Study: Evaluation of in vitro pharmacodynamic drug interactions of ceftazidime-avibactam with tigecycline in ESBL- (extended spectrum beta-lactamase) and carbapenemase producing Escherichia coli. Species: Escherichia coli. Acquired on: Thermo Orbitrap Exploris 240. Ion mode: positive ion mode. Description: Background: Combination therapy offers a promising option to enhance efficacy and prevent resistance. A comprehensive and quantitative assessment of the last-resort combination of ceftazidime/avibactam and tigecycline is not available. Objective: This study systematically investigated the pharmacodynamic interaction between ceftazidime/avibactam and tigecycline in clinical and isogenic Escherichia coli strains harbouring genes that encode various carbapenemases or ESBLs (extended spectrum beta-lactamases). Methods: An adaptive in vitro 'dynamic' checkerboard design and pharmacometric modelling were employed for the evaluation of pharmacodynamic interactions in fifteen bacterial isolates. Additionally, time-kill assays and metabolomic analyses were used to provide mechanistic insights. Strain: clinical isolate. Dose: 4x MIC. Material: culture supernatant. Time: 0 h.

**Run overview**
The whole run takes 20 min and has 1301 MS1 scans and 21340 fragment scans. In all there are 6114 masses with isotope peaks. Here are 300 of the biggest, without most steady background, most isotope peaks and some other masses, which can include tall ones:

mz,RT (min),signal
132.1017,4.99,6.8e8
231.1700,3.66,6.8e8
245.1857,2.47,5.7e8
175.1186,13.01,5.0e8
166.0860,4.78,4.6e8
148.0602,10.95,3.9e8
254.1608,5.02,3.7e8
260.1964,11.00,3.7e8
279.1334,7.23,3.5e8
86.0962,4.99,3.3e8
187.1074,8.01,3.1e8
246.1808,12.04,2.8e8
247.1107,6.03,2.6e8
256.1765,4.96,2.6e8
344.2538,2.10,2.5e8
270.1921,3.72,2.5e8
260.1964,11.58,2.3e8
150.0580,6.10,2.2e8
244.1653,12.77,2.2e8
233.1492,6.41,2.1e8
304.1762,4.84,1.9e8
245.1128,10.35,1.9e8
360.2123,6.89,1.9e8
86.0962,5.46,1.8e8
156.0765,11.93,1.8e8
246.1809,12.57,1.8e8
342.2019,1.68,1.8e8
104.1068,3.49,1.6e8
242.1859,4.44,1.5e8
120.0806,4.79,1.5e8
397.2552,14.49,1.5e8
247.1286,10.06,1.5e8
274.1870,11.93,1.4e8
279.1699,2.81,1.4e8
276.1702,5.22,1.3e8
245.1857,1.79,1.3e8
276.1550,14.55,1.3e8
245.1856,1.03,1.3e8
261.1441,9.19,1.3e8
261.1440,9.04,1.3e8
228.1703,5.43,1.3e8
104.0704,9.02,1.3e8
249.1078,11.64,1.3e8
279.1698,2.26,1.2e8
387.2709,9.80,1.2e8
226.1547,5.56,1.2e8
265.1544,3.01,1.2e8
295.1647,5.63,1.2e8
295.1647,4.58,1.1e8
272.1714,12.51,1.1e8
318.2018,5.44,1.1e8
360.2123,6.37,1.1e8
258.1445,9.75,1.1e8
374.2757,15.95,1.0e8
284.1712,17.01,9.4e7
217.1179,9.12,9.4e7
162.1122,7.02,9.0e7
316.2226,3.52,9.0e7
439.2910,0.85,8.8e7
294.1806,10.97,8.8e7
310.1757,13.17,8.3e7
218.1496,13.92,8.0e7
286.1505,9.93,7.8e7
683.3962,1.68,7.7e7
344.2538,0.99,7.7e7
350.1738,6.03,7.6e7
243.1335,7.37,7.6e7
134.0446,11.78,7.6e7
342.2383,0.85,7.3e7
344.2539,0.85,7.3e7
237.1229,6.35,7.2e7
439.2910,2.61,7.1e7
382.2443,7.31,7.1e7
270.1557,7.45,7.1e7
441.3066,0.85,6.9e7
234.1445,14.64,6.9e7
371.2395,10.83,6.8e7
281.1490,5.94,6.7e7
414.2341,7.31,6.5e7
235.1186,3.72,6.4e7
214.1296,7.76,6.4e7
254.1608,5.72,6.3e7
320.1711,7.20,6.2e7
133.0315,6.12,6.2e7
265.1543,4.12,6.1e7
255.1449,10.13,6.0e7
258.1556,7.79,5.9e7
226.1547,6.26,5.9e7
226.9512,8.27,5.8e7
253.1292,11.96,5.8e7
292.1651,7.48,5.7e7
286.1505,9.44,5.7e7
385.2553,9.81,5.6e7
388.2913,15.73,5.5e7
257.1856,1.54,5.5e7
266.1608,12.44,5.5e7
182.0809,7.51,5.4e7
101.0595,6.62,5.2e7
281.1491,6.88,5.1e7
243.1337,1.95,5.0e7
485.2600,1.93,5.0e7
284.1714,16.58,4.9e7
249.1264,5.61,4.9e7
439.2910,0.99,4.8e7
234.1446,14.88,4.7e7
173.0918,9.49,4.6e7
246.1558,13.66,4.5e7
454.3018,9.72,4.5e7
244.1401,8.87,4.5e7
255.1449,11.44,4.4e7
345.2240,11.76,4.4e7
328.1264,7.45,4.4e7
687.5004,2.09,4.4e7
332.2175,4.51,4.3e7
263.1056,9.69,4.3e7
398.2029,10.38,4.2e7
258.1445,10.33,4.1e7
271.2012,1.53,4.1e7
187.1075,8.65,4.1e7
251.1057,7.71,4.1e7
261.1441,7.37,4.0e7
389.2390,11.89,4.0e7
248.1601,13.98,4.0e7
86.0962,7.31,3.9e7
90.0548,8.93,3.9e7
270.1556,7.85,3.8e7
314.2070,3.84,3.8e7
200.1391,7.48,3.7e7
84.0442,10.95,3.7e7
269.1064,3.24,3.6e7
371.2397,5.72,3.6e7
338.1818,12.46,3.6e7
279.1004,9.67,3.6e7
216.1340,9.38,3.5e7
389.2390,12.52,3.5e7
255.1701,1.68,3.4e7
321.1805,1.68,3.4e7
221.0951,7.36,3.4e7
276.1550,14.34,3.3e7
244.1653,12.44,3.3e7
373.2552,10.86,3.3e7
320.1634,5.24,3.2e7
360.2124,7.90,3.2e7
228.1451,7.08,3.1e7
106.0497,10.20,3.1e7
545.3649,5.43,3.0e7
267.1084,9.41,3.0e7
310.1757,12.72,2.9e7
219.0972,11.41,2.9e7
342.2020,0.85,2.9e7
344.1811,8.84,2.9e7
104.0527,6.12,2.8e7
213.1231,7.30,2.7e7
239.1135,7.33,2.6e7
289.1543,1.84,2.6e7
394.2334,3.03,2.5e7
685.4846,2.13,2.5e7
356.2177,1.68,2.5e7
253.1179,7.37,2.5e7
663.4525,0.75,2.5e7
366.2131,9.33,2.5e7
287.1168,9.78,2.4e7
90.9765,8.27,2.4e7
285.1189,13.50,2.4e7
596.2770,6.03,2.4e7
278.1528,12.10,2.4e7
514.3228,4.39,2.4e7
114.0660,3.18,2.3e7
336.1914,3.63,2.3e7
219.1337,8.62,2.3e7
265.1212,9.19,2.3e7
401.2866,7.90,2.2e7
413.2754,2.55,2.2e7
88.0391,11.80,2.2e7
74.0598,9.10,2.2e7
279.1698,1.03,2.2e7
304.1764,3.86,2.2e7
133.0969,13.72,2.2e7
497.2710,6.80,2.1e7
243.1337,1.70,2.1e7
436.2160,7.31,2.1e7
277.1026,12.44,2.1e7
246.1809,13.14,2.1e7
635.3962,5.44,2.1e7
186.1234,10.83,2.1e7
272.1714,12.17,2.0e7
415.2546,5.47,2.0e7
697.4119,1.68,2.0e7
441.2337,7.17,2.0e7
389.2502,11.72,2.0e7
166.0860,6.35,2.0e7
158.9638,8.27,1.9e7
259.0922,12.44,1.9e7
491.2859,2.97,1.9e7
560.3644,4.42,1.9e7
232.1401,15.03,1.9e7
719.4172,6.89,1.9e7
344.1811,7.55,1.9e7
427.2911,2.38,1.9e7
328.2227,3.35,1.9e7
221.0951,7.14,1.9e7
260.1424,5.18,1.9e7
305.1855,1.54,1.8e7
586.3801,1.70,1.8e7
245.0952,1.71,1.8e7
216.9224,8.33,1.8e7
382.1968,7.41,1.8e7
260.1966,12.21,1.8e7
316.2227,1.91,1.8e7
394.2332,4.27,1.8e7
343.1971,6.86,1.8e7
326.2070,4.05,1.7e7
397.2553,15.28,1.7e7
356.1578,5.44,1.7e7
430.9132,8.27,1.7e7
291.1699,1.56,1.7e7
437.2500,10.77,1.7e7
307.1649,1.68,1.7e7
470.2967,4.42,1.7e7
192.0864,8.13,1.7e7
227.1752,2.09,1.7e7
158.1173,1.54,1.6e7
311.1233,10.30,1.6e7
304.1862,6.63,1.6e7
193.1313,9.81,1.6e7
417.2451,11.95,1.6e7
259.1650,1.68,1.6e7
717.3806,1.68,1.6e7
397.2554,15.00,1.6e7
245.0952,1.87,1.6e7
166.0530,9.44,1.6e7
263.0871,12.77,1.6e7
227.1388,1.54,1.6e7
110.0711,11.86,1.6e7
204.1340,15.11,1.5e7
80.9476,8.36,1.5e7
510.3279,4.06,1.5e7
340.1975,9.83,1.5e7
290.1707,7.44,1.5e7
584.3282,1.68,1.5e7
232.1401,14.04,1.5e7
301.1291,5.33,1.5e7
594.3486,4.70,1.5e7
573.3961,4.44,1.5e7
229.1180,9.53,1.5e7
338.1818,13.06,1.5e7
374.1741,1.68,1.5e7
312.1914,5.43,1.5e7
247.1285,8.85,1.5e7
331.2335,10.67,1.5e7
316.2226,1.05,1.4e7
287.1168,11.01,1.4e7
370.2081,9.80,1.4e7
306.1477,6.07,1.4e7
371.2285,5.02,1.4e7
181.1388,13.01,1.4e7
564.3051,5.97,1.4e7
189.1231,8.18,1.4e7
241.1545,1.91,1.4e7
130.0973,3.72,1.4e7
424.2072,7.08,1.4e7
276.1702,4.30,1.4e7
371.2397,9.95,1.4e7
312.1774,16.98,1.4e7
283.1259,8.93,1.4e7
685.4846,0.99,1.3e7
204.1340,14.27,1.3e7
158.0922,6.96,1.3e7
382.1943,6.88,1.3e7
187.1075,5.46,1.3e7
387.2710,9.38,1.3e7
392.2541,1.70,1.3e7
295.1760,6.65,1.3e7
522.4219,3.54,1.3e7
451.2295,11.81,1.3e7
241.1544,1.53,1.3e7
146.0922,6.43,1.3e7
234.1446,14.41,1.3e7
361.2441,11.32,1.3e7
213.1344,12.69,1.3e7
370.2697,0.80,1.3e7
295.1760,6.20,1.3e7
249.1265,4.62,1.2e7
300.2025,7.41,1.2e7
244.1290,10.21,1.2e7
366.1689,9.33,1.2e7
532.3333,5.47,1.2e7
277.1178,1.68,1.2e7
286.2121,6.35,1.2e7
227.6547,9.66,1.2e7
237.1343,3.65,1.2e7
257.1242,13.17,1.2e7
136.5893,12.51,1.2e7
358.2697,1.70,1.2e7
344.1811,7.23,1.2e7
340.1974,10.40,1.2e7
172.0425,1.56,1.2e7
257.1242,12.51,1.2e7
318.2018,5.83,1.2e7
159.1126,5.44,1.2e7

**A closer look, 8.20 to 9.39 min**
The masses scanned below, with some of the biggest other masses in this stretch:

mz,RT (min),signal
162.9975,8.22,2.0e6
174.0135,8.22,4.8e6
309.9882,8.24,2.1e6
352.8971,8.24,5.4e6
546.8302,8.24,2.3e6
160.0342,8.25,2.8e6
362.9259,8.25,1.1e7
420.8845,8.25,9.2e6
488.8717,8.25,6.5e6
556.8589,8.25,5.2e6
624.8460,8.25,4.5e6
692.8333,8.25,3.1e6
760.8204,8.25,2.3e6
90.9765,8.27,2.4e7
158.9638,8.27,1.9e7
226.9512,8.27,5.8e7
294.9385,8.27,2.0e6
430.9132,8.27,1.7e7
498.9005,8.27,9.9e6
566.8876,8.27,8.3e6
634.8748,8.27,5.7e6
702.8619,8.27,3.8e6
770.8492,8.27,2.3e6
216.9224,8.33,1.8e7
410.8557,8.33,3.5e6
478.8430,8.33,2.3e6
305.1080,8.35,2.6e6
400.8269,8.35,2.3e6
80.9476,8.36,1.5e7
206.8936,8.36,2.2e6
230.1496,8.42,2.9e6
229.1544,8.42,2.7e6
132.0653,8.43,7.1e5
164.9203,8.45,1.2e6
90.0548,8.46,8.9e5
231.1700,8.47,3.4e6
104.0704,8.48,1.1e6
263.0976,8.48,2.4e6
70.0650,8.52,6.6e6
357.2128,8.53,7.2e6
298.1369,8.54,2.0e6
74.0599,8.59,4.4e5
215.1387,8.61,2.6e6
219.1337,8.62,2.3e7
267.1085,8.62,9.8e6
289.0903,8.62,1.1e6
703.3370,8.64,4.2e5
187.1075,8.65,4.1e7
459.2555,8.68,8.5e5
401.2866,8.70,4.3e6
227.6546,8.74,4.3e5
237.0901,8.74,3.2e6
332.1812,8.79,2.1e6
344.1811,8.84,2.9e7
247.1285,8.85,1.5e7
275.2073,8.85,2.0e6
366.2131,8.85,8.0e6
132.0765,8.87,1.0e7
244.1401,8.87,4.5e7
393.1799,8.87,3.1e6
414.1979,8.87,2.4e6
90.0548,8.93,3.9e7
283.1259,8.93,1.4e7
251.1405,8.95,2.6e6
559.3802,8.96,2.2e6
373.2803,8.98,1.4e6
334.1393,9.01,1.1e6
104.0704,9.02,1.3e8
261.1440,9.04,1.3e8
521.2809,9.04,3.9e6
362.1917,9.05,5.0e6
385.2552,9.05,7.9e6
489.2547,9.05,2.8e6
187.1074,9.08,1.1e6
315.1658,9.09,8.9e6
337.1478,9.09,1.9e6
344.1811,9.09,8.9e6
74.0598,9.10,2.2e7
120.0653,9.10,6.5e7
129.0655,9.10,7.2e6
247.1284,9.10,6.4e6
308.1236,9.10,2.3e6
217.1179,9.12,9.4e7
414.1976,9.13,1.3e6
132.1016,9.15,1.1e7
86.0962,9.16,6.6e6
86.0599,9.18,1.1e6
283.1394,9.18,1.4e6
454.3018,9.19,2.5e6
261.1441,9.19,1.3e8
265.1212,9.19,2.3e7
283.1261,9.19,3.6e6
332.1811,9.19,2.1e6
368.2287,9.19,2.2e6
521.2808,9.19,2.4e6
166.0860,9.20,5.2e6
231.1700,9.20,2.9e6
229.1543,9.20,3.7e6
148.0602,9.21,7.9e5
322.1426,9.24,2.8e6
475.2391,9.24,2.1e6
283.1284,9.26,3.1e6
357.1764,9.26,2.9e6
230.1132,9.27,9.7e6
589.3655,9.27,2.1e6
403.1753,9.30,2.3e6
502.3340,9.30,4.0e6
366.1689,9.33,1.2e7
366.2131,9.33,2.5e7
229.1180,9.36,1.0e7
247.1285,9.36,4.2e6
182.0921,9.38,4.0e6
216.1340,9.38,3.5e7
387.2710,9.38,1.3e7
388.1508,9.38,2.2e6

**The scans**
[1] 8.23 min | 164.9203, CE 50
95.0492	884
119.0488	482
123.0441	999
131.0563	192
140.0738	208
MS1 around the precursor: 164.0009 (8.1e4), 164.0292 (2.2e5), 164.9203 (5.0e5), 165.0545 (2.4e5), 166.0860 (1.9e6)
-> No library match. No confident formula.

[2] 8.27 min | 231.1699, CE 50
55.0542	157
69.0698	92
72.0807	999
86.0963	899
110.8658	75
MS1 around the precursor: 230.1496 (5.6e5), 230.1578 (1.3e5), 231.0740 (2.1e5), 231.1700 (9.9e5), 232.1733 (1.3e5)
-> Tentatively ValylIsoleucine, CCC(C)C(NC(=O)C(N)C(C)C)C(=O)O or a related isomer (C11H22N2O3, [M+H]+).

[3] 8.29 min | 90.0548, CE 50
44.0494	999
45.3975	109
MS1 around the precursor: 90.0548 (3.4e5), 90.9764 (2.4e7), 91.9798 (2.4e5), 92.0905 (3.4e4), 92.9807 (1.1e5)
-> Likely formula C3H7NO2 ([M+H]+, ion C3H8NO2+). This scan alone may not settle the call.
Chance of each structure for C3H7NO2 [M+H]+:
- Alanine, CC(N)C(=O)O 0.27
- Sarcosine, CNCC(=O)O 0.06
- other 0.67

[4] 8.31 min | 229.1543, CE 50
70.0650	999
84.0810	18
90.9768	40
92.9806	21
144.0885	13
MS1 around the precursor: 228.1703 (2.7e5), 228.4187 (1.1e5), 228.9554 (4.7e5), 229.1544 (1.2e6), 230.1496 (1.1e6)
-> Likely formula C11H20N2O3 ([M+H]+, ion C11H21N2O3+). Likely class: Carboxylic acids and derivatives.
Chance of each structure for C11H20N2O3 [M+H]+:
- Pro-ile, CCC(C)C(NC(=O)C1CCCN1)C(=O)O 0.10
- other 0.90

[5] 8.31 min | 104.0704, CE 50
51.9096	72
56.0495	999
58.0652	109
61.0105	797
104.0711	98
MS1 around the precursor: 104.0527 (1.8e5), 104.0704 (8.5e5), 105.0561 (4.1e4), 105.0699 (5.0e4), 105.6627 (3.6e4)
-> Peaks explained: 58.0652 C3H8N+, 56.0495 C3H6N+. Likely formula C4H9NO2 ([M+H]+, ion C4H10NO2+).
Chance of each structure for C4H9NO2 [M+H]+:
- (3-aminooxetan-3-yl)methanol, NC1(CO)COC1 0.11
- other 0.89

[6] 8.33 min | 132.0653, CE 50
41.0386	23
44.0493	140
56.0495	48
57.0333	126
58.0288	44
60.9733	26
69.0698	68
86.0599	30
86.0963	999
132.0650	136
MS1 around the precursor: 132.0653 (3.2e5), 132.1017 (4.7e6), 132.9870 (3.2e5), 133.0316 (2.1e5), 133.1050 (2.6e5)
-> Fragment formulas: 57.0333 C3H5O+, 56.0495 C3H6N+, 44.0493 C2H6N+. The ion is C5H10NO3+. Much of the strong signal is not assigned to this ion. The spectrum may be mixed.

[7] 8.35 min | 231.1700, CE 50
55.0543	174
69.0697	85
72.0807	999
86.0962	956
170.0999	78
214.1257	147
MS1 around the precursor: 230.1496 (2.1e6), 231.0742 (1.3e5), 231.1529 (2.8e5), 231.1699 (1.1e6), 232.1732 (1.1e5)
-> Tentatively ValylIsoleucine, CCC(C)C(NC(=O)C(N)C(C)C)C(=O)O or a related isomer (C11H22N2O3, [M+H]+). Likely class: Carboxylic acids and derivatives.

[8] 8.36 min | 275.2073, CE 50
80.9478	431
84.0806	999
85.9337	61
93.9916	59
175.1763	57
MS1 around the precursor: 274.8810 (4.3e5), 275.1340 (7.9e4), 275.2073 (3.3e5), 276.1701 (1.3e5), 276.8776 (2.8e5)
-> Ion formula probably C12H27N4O3+. The spectrum may be mixed.

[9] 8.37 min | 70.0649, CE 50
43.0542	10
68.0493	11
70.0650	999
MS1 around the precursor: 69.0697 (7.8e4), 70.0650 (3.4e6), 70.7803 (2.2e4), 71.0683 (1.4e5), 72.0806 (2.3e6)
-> The ion is C4H8N+. May be an in-source fragment.

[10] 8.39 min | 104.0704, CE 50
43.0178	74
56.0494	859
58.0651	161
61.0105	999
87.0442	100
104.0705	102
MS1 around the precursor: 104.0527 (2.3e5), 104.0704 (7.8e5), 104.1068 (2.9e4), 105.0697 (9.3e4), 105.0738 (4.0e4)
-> Assigned product ions: 87.0442 C4H7O2+, 58.0651 C3H8N+, 56.0494 C3H6N+. Likely formula C4H9NO2 ([M+H]+, ion C4H10NO2+).
Chance of each structure for C4H9NO2 [M+H]+:
- (3-aminooxetan-3-yl)methanol, NC1(CO)COC1 0.11
- other 0.89

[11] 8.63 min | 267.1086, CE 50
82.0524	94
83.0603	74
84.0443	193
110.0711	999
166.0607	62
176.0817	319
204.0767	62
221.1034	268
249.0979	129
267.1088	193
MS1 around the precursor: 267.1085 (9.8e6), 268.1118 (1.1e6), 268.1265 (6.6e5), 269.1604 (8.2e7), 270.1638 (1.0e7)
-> Assigned product ions: 221.1034 C10H13N4O2+, 176.0817 C9H10N3O+, 110.0711 C5H8N3+. Tentatively O=C1CCC(C(=O)NC(Cc2cnc[nH]2)C(=O)O)N1 or a related isomer (C11H14N4O4, [M+H]+).
Chance of each structure for C11H14N4O4 [M+H]+:
- O=C1CCC(C(=O)NC(Cc2cnc[nH]2)C(=O)O)N1 0.36
- other 0.64

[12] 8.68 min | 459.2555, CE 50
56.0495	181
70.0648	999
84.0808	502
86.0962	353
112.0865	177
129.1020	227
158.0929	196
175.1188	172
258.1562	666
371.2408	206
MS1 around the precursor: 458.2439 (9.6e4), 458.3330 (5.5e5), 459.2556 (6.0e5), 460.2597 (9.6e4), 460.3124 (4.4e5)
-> Ion formula probably C19H35N6O7+. This spectrum alone may not be enough to confirm it.

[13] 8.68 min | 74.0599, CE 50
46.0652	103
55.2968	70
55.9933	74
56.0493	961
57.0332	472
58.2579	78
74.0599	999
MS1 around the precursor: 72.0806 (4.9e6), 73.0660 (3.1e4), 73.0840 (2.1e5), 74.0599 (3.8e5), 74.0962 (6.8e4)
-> Likely formula C3H7NO ([M+H]+, ion C3H8NO+).
Chance of each structure for C3H7NO [M+H]+:
- Aminoacetone, CC(=O)CN 0.39
- Propanamide, CCC(N)=O 0.09
- 2-aminoprop-2-en-1-ol, C=C(N)CO 0.03
- other 0.49

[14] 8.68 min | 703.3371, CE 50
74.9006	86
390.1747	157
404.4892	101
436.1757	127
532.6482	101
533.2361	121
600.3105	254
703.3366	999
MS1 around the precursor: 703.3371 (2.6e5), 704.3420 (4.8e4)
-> Likely formula C30H48N8O10 ([M+Na]+, ion C30H48N8NaO10+). This scan alone may not settle the call.

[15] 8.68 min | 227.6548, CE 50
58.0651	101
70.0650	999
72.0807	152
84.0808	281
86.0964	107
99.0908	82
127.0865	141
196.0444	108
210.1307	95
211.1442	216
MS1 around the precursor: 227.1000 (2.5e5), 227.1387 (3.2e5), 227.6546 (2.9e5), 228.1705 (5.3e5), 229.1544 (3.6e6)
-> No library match. No confident formula.

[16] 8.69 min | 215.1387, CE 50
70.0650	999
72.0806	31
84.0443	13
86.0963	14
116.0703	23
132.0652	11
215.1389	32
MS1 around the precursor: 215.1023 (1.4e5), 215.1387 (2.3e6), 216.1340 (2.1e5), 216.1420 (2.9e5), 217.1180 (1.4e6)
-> [M+H]+ of C10H18N2O3; probably H-Pro-Val-OH, CC(C)C(NC(=O)C1CCCN1)C(=O)O or a near isomer.

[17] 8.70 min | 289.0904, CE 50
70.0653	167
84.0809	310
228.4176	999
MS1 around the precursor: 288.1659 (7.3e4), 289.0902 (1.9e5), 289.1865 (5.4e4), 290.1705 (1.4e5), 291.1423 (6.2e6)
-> Appears at about the same time as scan 11, and the two masses fit one molecule, C11H14N4O4, as [M+H]+ there and [M+Na]+ here. That would make the ion C11H14N4NaO4+.

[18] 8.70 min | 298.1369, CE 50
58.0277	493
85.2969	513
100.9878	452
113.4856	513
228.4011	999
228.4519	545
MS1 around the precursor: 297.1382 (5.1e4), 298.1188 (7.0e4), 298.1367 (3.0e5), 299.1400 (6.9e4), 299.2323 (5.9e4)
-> Ion formula probably C11H21N3NaO5+. This scan alone may not settle the call. Much of the strong signal is not assigned to this ion.

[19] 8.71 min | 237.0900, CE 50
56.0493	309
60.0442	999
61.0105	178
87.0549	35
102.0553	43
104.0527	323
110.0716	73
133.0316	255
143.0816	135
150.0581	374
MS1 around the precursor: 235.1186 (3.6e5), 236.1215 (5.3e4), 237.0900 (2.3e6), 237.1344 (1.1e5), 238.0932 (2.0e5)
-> Tentatively Serylmethionine, CSCCC(NC(=O)C(N)CO)C(=O)O or a related isomer (C8H16N2O4S, [M+H]+).

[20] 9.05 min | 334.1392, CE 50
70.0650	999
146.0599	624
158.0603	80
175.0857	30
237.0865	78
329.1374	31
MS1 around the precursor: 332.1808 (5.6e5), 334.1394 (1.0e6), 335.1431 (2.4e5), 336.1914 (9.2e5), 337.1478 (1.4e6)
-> Likely formula C16H19N3O5 ([M+H]+, ion C16H20N3O5+).
Chance of each structure for C16H19N3O5 [M+H]+:
- O=C(O)C(CC1(O)C(=O)Nc2ccccc21)NC(=O)C1CCCN1 (in silico) 0.16
- other 0.84

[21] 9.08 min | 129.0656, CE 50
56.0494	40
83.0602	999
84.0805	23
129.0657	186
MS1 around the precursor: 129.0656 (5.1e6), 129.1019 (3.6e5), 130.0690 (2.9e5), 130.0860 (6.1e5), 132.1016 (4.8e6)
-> Likely formula C5H8N2O2 ([M+H]+, ion C5H9N2O2+).
Chance of each structure for C5H8N2O2 [M+H]+:
- 1,4,5,6-tetrahydropyridazine-6-carboxylic acid, O=C(O)C1CCC=NN1 0.15
- 2-Amino-4-cyanobutanoic acid, N#CCCC(N)C(=O)O 0.06
- 3-methyl-4,5-dihydro-1H-pyrazole-5-carboxylic acid, CC1=NNC(C(=O)O)C1 0.04
- 1,4,5,6-tetrahydropyrimidine-6-carboxylic acid, O=C(O)C1CCN=CN1 0.04
- other 0.71

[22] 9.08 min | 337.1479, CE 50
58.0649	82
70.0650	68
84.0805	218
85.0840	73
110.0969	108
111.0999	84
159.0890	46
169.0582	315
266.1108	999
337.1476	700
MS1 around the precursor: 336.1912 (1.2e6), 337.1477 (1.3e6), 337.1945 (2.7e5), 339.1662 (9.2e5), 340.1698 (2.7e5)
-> Likely formula C13H22N4O5 ([M+Na]+, ion C13H22N4NaO5+).
Chance of each structure for C13H22N4O5 [M+Na]+:
- CC(NC(=O)C1CCCN1C(=O)C(C)NC(=O)CN)C(=O)O 0.22
- CC(N)C(=O)NCC(=O)N1CCCC1C(=O)NC(C)C(=O)O (in silico) 0.04
- other 0.74

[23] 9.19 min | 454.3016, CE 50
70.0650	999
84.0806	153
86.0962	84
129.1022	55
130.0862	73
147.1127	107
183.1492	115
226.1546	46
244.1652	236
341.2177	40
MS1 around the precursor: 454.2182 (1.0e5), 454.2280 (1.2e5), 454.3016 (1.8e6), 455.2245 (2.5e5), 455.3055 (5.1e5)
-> Likely formula C22H39N5O5 ([M+H]+, ion C22H40N5O5+). Likely class: Polypeptides.
Chance of each structure for C22H39N5O5 [M+H]+:
- CCC(C)C(N)C(=O)N1CCCC1C(=O)N1CCCC1C(=O)NC(CCCCN)C(=O)O (in silico) 0.20
- other 0.80

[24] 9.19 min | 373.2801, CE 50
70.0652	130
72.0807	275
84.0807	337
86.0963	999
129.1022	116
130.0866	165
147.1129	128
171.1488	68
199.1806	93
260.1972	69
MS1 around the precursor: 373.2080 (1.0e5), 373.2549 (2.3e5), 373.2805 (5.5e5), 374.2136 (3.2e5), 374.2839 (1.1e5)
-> Tentative: isoleucylisoleucyllysine (C18H36N4O4, [M+H]+), CCC(C)C(N)C(=O)NC(C(=O)NC(CCCCN)C(=O)O)C(C)CC, or a close isomer.

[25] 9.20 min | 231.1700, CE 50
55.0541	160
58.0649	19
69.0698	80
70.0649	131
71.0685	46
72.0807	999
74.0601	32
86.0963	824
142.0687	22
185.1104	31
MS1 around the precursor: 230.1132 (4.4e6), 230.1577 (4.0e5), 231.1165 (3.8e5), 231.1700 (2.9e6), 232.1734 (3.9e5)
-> Likely formula C11H22N2O3 ([M+H]+, ion C11H23N2O3+).

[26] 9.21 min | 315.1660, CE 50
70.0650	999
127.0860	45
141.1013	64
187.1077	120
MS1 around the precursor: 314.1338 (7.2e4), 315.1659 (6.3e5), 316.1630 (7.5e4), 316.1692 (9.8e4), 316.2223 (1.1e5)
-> Appears at about the same time as scan 22, and together they fit one molecule, C13H22N4O5, as [M+Na]+ there and [M+H]+ here. The ion is then C13H23N4O5+.
Chance of each structure for C13H22N4O5 [M+H]+:
- CC(N)C(=O)NCC(=O)N1CCCC1C(=O)NC(C)C(=O)O (in silico) 0.21
- other 0.79

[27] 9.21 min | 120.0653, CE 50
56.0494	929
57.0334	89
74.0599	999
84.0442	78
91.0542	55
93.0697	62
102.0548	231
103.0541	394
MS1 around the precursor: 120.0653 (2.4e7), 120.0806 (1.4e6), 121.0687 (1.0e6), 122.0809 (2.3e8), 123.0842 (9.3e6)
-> Likely formula C4H9NO3 ([M+H]+, ion C4H10NO3+). Likely class: Carboxylic acids and derivatives.
Chance of each structure for C4H9NO3 [M+H]+:
- threonine, CC(O)C(N)C(=O)O 0.16
- other 0.84

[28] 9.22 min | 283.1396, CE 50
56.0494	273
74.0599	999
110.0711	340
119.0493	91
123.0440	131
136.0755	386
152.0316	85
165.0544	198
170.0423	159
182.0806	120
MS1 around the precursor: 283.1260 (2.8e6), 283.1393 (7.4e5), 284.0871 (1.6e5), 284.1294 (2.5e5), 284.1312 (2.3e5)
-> The ion is C12H19N4O4+. Another ion of the same compound would help confirm this.

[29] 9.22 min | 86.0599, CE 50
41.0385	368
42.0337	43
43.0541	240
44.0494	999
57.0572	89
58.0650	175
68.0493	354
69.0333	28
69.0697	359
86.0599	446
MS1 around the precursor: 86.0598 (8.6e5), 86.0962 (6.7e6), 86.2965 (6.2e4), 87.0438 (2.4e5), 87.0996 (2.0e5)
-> Assigned ions: 68.0493 C4H6N+, 44.0494 C2H6N+, 43.0541 C3H7+, 41.0385 C3H5+. Likely formula C4H7NO ([M+H]+, ion C4H8NO+).
Chance of each structure for C4H7NO [M+H]+:
- pyrrolidin-3-one, O=C1CCNC1 0.10
- 2-methylazetidin-3-one, CC1NCC1=O 0.03
- other 0.87

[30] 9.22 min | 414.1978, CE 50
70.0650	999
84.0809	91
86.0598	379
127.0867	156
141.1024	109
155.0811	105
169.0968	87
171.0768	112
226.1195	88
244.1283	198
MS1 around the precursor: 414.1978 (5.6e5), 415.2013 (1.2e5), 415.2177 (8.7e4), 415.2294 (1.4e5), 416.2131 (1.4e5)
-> Assigned product ions: 244.1283 C10H18N3O4+, 86.0598 C4H8NO+, 70.0650 C4H8N+. Likely formula C17H27N5O7 ([M+H]+, ion C17H28N5O7+). Likely class: Polypeptides.
Chance of each structure for C17H27N5O7 [M+H]+:
- CC(NC(=O)C1CCCN1C(=O)CNC(=O)C1CC(O)CN1)C(=O)NCC(=O)O (in silico) 0.17
- other 0.83

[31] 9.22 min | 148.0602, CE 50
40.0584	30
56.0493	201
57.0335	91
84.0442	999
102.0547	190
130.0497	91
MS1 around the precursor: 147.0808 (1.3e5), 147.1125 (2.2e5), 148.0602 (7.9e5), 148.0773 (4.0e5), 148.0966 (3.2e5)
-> [M+H]+ of C5H9NO4: glutamic acid, NC(CCC(=O)O)C(=O)O.
Chance of each structure for C5H9NO4 [M+H]+:
- glutamic acid, NC(CCC(=O)O)C(=O)O 0.92
- other 0.08

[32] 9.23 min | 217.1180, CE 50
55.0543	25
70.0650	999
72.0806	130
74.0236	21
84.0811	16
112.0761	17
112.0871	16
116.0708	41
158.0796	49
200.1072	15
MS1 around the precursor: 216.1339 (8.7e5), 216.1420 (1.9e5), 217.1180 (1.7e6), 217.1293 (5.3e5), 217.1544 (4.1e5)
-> Assigned product ions: 116.0708 C5H10NO2+, 72.0806 C4H10N+, 70.0650 C4H8N+. Likely formula C9H16N2O4 ([M+H]+, ion C9H17N2O4+). Likely class: Carboxylic acids and derivatives.
Chance of each structure for C9H16N2O4 [M+H]+:
- prolylthreonine, CC(O)C(NC(=O)C1CCCN1)C(=O)O 0.47
- H-thr-pro-oh, CC(O)C(N)C(=O)N1CCCC1C(=O)O 0.04
- other 0.49

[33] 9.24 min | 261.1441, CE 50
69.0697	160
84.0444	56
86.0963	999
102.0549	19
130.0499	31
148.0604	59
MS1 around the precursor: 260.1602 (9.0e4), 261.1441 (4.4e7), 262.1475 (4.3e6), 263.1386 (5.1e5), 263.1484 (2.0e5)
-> Characteristic ions: 86.0963 leucine/isoleucine immonium. [M+H]+ of C11H20N2O5. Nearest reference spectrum Leu-Glu, CC(C)CC(N)C(=O)NC(CCC(=O)O)C(=O)O; the fit is partial, so an isomer is as likely. Alternative with the same formula: Isoleucylglutamate (CCC(C)C(N)C(=O)NC(CCC(=O)O)C(=O)O).

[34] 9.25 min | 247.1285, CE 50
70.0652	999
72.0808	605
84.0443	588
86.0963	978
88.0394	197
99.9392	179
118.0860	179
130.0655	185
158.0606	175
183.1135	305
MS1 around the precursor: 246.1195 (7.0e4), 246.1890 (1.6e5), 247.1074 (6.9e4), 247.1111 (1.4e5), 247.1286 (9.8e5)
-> The ion is C10H19N2O5+. May be an in-source fragment.

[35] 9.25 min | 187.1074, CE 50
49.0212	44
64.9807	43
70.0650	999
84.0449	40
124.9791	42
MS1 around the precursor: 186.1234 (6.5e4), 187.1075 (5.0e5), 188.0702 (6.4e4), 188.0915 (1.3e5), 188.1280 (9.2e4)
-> Likely formula C8H14N2O3 ([M+H]+, ion C8H15N2O3+).
Chance of each structure for C8H14N2O3 [M+H]+:
- Alanyl-proline, CC(N)C(=O)N1CCCC1C(=O)O 0.07
- Methyl prolylglycinate, COC(=O)CNC(=O)C1CCCN1 0.05
- other 0.88

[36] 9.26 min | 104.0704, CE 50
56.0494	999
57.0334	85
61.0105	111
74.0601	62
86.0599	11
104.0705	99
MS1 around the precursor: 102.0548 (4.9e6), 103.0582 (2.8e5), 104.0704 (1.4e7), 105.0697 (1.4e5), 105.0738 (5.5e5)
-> The ion is C4H10NO2+.

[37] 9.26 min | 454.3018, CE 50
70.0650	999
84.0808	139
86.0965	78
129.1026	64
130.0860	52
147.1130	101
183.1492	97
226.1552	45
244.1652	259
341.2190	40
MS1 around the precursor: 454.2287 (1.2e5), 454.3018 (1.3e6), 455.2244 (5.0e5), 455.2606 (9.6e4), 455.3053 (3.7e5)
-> Fragments: 244.1652 C11H22N3O3+, 84.0808 C5H10N+, 70.0650 C4H8N+. Likely formula C22H39N5O5 ([M+H]+, ion C22H40N5O5+).
Chance of each structure for C22H39N5O5 [M+H]+:
- CCC(C)C(N)C(=O)N1CCCC1C(=O)N1CCCC1C(=O)NC(CCCCN)C(=O)O (in silico) 0.20
- other 0.80

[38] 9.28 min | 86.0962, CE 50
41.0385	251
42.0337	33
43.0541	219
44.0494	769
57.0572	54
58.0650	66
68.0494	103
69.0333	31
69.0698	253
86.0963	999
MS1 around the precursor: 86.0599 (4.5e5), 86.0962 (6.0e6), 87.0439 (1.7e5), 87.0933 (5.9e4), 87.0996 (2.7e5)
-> The ion is C5H12N+.

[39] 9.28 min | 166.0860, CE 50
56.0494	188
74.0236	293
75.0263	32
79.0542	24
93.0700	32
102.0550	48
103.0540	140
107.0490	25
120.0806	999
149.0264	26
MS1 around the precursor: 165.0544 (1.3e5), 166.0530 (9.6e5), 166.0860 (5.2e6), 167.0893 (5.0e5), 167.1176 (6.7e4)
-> The ion is C9H12NO2+.

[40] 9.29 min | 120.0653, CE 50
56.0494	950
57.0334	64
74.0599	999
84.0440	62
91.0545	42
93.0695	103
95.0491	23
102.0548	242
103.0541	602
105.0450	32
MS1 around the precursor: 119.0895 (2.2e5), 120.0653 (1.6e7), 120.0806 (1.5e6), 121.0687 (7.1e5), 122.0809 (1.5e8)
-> Peaks explained: 102.0548 C4H8NO2+, 74.0599 C3H8NO+, 57.0334 C3H5O+, 56.0494 C3H6N+. Likely formula C4H9NO3 ([M+H]+, ion C4H10NO3+). Likely class: Carboxylic acids and derivatives.
Chance of each structure for C4H9NO3 [M+H]+:
- threonine, CC(O)C(N)C(=O)O 0.16
- other 0.84

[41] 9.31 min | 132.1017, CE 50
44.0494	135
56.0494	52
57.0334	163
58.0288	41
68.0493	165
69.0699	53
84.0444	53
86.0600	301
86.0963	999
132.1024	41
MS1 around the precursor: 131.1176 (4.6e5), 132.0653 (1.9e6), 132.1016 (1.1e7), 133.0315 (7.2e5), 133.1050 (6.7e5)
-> The ion is C6H14NO2+. Likely class: Carboxylic acids and derivatives.

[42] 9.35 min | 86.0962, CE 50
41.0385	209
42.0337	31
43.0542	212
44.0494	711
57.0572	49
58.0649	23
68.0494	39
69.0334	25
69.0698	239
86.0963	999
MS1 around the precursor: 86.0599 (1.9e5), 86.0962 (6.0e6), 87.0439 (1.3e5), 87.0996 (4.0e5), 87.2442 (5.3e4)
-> The ion is C5H12N+.

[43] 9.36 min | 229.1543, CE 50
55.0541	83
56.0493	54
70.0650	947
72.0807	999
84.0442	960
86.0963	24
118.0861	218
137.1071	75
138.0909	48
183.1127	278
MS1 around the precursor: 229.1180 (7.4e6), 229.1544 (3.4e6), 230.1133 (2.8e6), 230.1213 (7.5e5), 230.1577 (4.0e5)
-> The ion is C11H21N2O3+. May be an in-source fragment.

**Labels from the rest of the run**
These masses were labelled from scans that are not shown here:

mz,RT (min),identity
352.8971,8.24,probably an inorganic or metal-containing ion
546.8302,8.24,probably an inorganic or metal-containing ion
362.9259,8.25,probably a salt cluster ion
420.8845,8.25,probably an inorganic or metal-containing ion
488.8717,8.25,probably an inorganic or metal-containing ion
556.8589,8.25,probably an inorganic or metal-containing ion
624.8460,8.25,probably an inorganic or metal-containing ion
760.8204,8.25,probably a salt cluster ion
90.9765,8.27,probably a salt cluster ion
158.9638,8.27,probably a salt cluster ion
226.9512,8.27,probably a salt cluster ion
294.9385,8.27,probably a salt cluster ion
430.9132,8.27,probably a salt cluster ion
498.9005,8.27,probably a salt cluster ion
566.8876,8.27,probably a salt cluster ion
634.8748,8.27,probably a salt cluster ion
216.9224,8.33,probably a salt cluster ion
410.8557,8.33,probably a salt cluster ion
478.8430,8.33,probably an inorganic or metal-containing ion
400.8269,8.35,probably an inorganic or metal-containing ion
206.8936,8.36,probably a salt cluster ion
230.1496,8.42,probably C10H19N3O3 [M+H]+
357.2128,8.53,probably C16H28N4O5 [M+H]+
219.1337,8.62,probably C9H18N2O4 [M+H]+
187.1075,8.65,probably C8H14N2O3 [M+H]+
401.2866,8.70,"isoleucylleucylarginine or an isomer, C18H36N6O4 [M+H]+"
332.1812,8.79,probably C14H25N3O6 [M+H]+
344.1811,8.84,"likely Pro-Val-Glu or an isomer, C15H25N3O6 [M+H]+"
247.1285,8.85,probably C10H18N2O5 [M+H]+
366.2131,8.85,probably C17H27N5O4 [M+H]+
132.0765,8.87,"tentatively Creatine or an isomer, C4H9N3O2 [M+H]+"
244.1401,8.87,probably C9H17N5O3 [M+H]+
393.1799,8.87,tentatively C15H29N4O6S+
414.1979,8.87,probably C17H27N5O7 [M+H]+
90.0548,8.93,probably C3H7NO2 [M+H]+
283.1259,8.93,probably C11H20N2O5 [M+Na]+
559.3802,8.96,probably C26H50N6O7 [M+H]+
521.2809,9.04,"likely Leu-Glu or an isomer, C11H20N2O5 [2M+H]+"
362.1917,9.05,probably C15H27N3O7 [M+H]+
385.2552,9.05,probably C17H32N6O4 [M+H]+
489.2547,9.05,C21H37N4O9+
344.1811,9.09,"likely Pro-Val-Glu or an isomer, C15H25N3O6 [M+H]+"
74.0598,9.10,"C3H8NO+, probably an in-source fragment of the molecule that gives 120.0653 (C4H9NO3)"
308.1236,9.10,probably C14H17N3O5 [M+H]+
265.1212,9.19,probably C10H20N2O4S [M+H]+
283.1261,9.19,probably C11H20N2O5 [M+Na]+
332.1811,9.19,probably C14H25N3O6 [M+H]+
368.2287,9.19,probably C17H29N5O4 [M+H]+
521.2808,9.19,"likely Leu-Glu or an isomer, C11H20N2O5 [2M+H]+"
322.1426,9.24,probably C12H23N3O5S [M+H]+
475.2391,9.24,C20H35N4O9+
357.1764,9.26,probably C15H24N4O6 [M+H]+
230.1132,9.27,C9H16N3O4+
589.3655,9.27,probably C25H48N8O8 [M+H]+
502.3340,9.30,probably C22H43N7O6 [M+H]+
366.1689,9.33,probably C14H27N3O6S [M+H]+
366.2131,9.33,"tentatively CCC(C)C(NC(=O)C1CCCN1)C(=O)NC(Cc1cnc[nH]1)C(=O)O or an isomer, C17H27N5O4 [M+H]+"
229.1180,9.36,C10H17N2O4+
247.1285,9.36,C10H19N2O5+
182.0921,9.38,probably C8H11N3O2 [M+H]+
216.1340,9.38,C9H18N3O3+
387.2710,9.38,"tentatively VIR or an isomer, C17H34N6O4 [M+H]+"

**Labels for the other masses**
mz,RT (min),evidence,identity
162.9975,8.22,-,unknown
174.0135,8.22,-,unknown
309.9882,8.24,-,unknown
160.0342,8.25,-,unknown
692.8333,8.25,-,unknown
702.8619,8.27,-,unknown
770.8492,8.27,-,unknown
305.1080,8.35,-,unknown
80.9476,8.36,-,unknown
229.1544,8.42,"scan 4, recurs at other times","probably C11H20N2O3 [M+H]+ (perhaps background, or a peak's tail)"
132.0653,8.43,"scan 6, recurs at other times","probably C5H10NO3+ (the spectrum may be mixed) (perhaps background, or a peak's tail)"
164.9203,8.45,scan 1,unknown
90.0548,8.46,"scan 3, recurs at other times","probably C3H7NO2 [M+H]+ (perhaps background, or a peak's tail)"
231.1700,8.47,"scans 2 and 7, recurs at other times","tentatively ValylIsoleucine or an isomer, C11H22N2O3 [M+H]+ (perhaps background, or a peak's tail)"
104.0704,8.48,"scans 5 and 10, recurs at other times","probably C4H9NO2 [M+H]+ (perhaps background, or a peak's tail)"
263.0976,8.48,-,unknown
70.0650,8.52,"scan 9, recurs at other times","probably C4H8N+ (perhaps background, or a peak's tail)"
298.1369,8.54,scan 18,tentatively C11H21N3NaO5+ (the spectrum may be mixed)
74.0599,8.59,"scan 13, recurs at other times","probably C3H7NO [M+H]+ (perhaps background, or a peak's tail)"
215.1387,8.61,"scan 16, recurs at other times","likely H-Pro-Val-OH or an isomer, C10H18N2O3 [M+H]+ (perhaps background, or a peak's tail)"
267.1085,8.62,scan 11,"tentatively O=C1CCC(C(=O)NC(Cc2cnc[nH]2)C(=O)O)N1 or an isomer, C11H14N4O4 [M+H]+"
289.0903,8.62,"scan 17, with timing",probably [M+Na]+ of the molecule that gives 267.1085 (tentatively O=C1CCC(C(=O)NC(Cc2cnc[nH]2)C(=O)O)N1 or an isomer)
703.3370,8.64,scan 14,probably C30H48N8O10 [M+Na]+
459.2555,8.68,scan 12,tentatively C19H35N6O7+
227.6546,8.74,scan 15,unknown
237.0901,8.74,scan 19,"tentatively Serylmethionine or an isomer, C8H16N2O4S [M+H]+"
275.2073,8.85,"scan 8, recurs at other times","tentatively C12H27N4O3+ (the spectrum may be mixed) (perhaps background, or a peak's tail)"
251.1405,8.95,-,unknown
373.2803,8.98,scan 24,"tentatively isoleucylisoleucyllysine or an isomer, C18H36N4O4 [M+H]+"
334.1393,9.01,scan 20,probably C16H19N3O5 [M+H]+
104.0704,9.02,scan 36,C4H10NO2+
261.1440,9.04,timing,probably [M+H]+ of the molecule that gives 521.2809 (likely Leu-Glu or an isomer)
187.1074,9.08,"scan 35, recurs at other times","probably C8H14N2O3 [M+H]+ (perhaps background, or a peak's tail)"
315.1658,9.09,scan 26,probably C13H22N4O5 [M+H]+
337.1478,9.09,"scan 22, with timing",probably [M+Na]+ of the molecule that gives 315.1658 (C13H22N4O5)
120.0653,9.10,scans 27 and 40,probably C4H9NO3 [M+H]+
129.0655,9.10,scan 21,probably C5H8N2O2 [M+H]+
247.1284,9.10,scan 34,C10H19N2O5+
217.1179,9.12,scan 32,probably C9H16N2O4 [M+H]+
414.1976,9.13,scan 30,probably C17H27N5O7 [M+H]+
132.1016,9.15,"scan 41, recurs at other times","C6H14NO2+ (perhaps background, or a peak's tail)"
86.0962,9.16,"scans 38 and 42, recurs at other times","C5H12N+ (perhaps background, or a peak's tail)"
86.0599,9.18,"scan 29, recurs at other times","probably C4H7NO [M+H]+ (perhaps background, or a peak's tail)"
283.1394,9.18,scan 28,probably C12H19N4O4+
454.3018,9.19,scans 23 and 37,probably C22H39N5O5 [M+H]+
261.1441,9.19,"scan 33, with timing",probably [M+H]+ of the molecule that gives 521.2808 (likely Leu-Glu or an isomer)
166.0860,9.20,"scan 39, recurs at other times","C9H12NO2+ (perhaps background, or a peak's tail)"
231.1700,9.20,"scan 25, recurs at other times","probably C11H22N2O3 [M+H]+ (perhaps background, or a peak's tail)"
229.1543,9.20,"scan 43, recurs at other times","C11H21N2O3+ (perhaps background, or a peak's tail)"
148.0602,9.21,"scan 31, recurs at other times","glutamic acid, C5H9NO4 [M+H]+ (perhaps background, or a peak's tail)"
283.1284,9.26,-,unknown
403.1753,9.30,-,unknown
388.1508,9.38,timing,probably [M+Na]+ of the molecule that gives 366.1689 (C14H27N3O6S)

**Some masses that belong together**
- At 8.62 min, 2 masses probably come from one molecule, tentatively O=C1CCC(C(=O)NC(Cc2cnc[nH]2)C(=O)O)N1 or an isomer (C11H14N4O4): 267.1085 [M+H]+ and 289.0903 [M+Na]+.
- At 9.04 min, 2 masses probably come from one molecule, likely Leu-Glu or an isomer (C11H20N2O5): 521.2809 [2M+H]+ and 261.1440 [M+H]+.
- At 9.09 min, 2 masses probably come from one molecule, C13H22N4O5: 315.1658 [M+H]+ and 337.1478 [M+Na]+.
- At 9.10 min, 2 masses probably come from one molecule, C4H9NO3: 120.0653 [M+H]+ and 74.0598 fragment.
- At 9.19 min, 2 masses probably come from one molecule, likely Leu-Glu or an isomer (C11H20N2O5): 521.2808 [2M+H]+ and 261.1441 [M+H]+.
- At 9.33 min, 2 masses probably come from one molecule, C14H27N3O6S: 366.1689 [M+H]+ and 388.1508 [M+Na]+.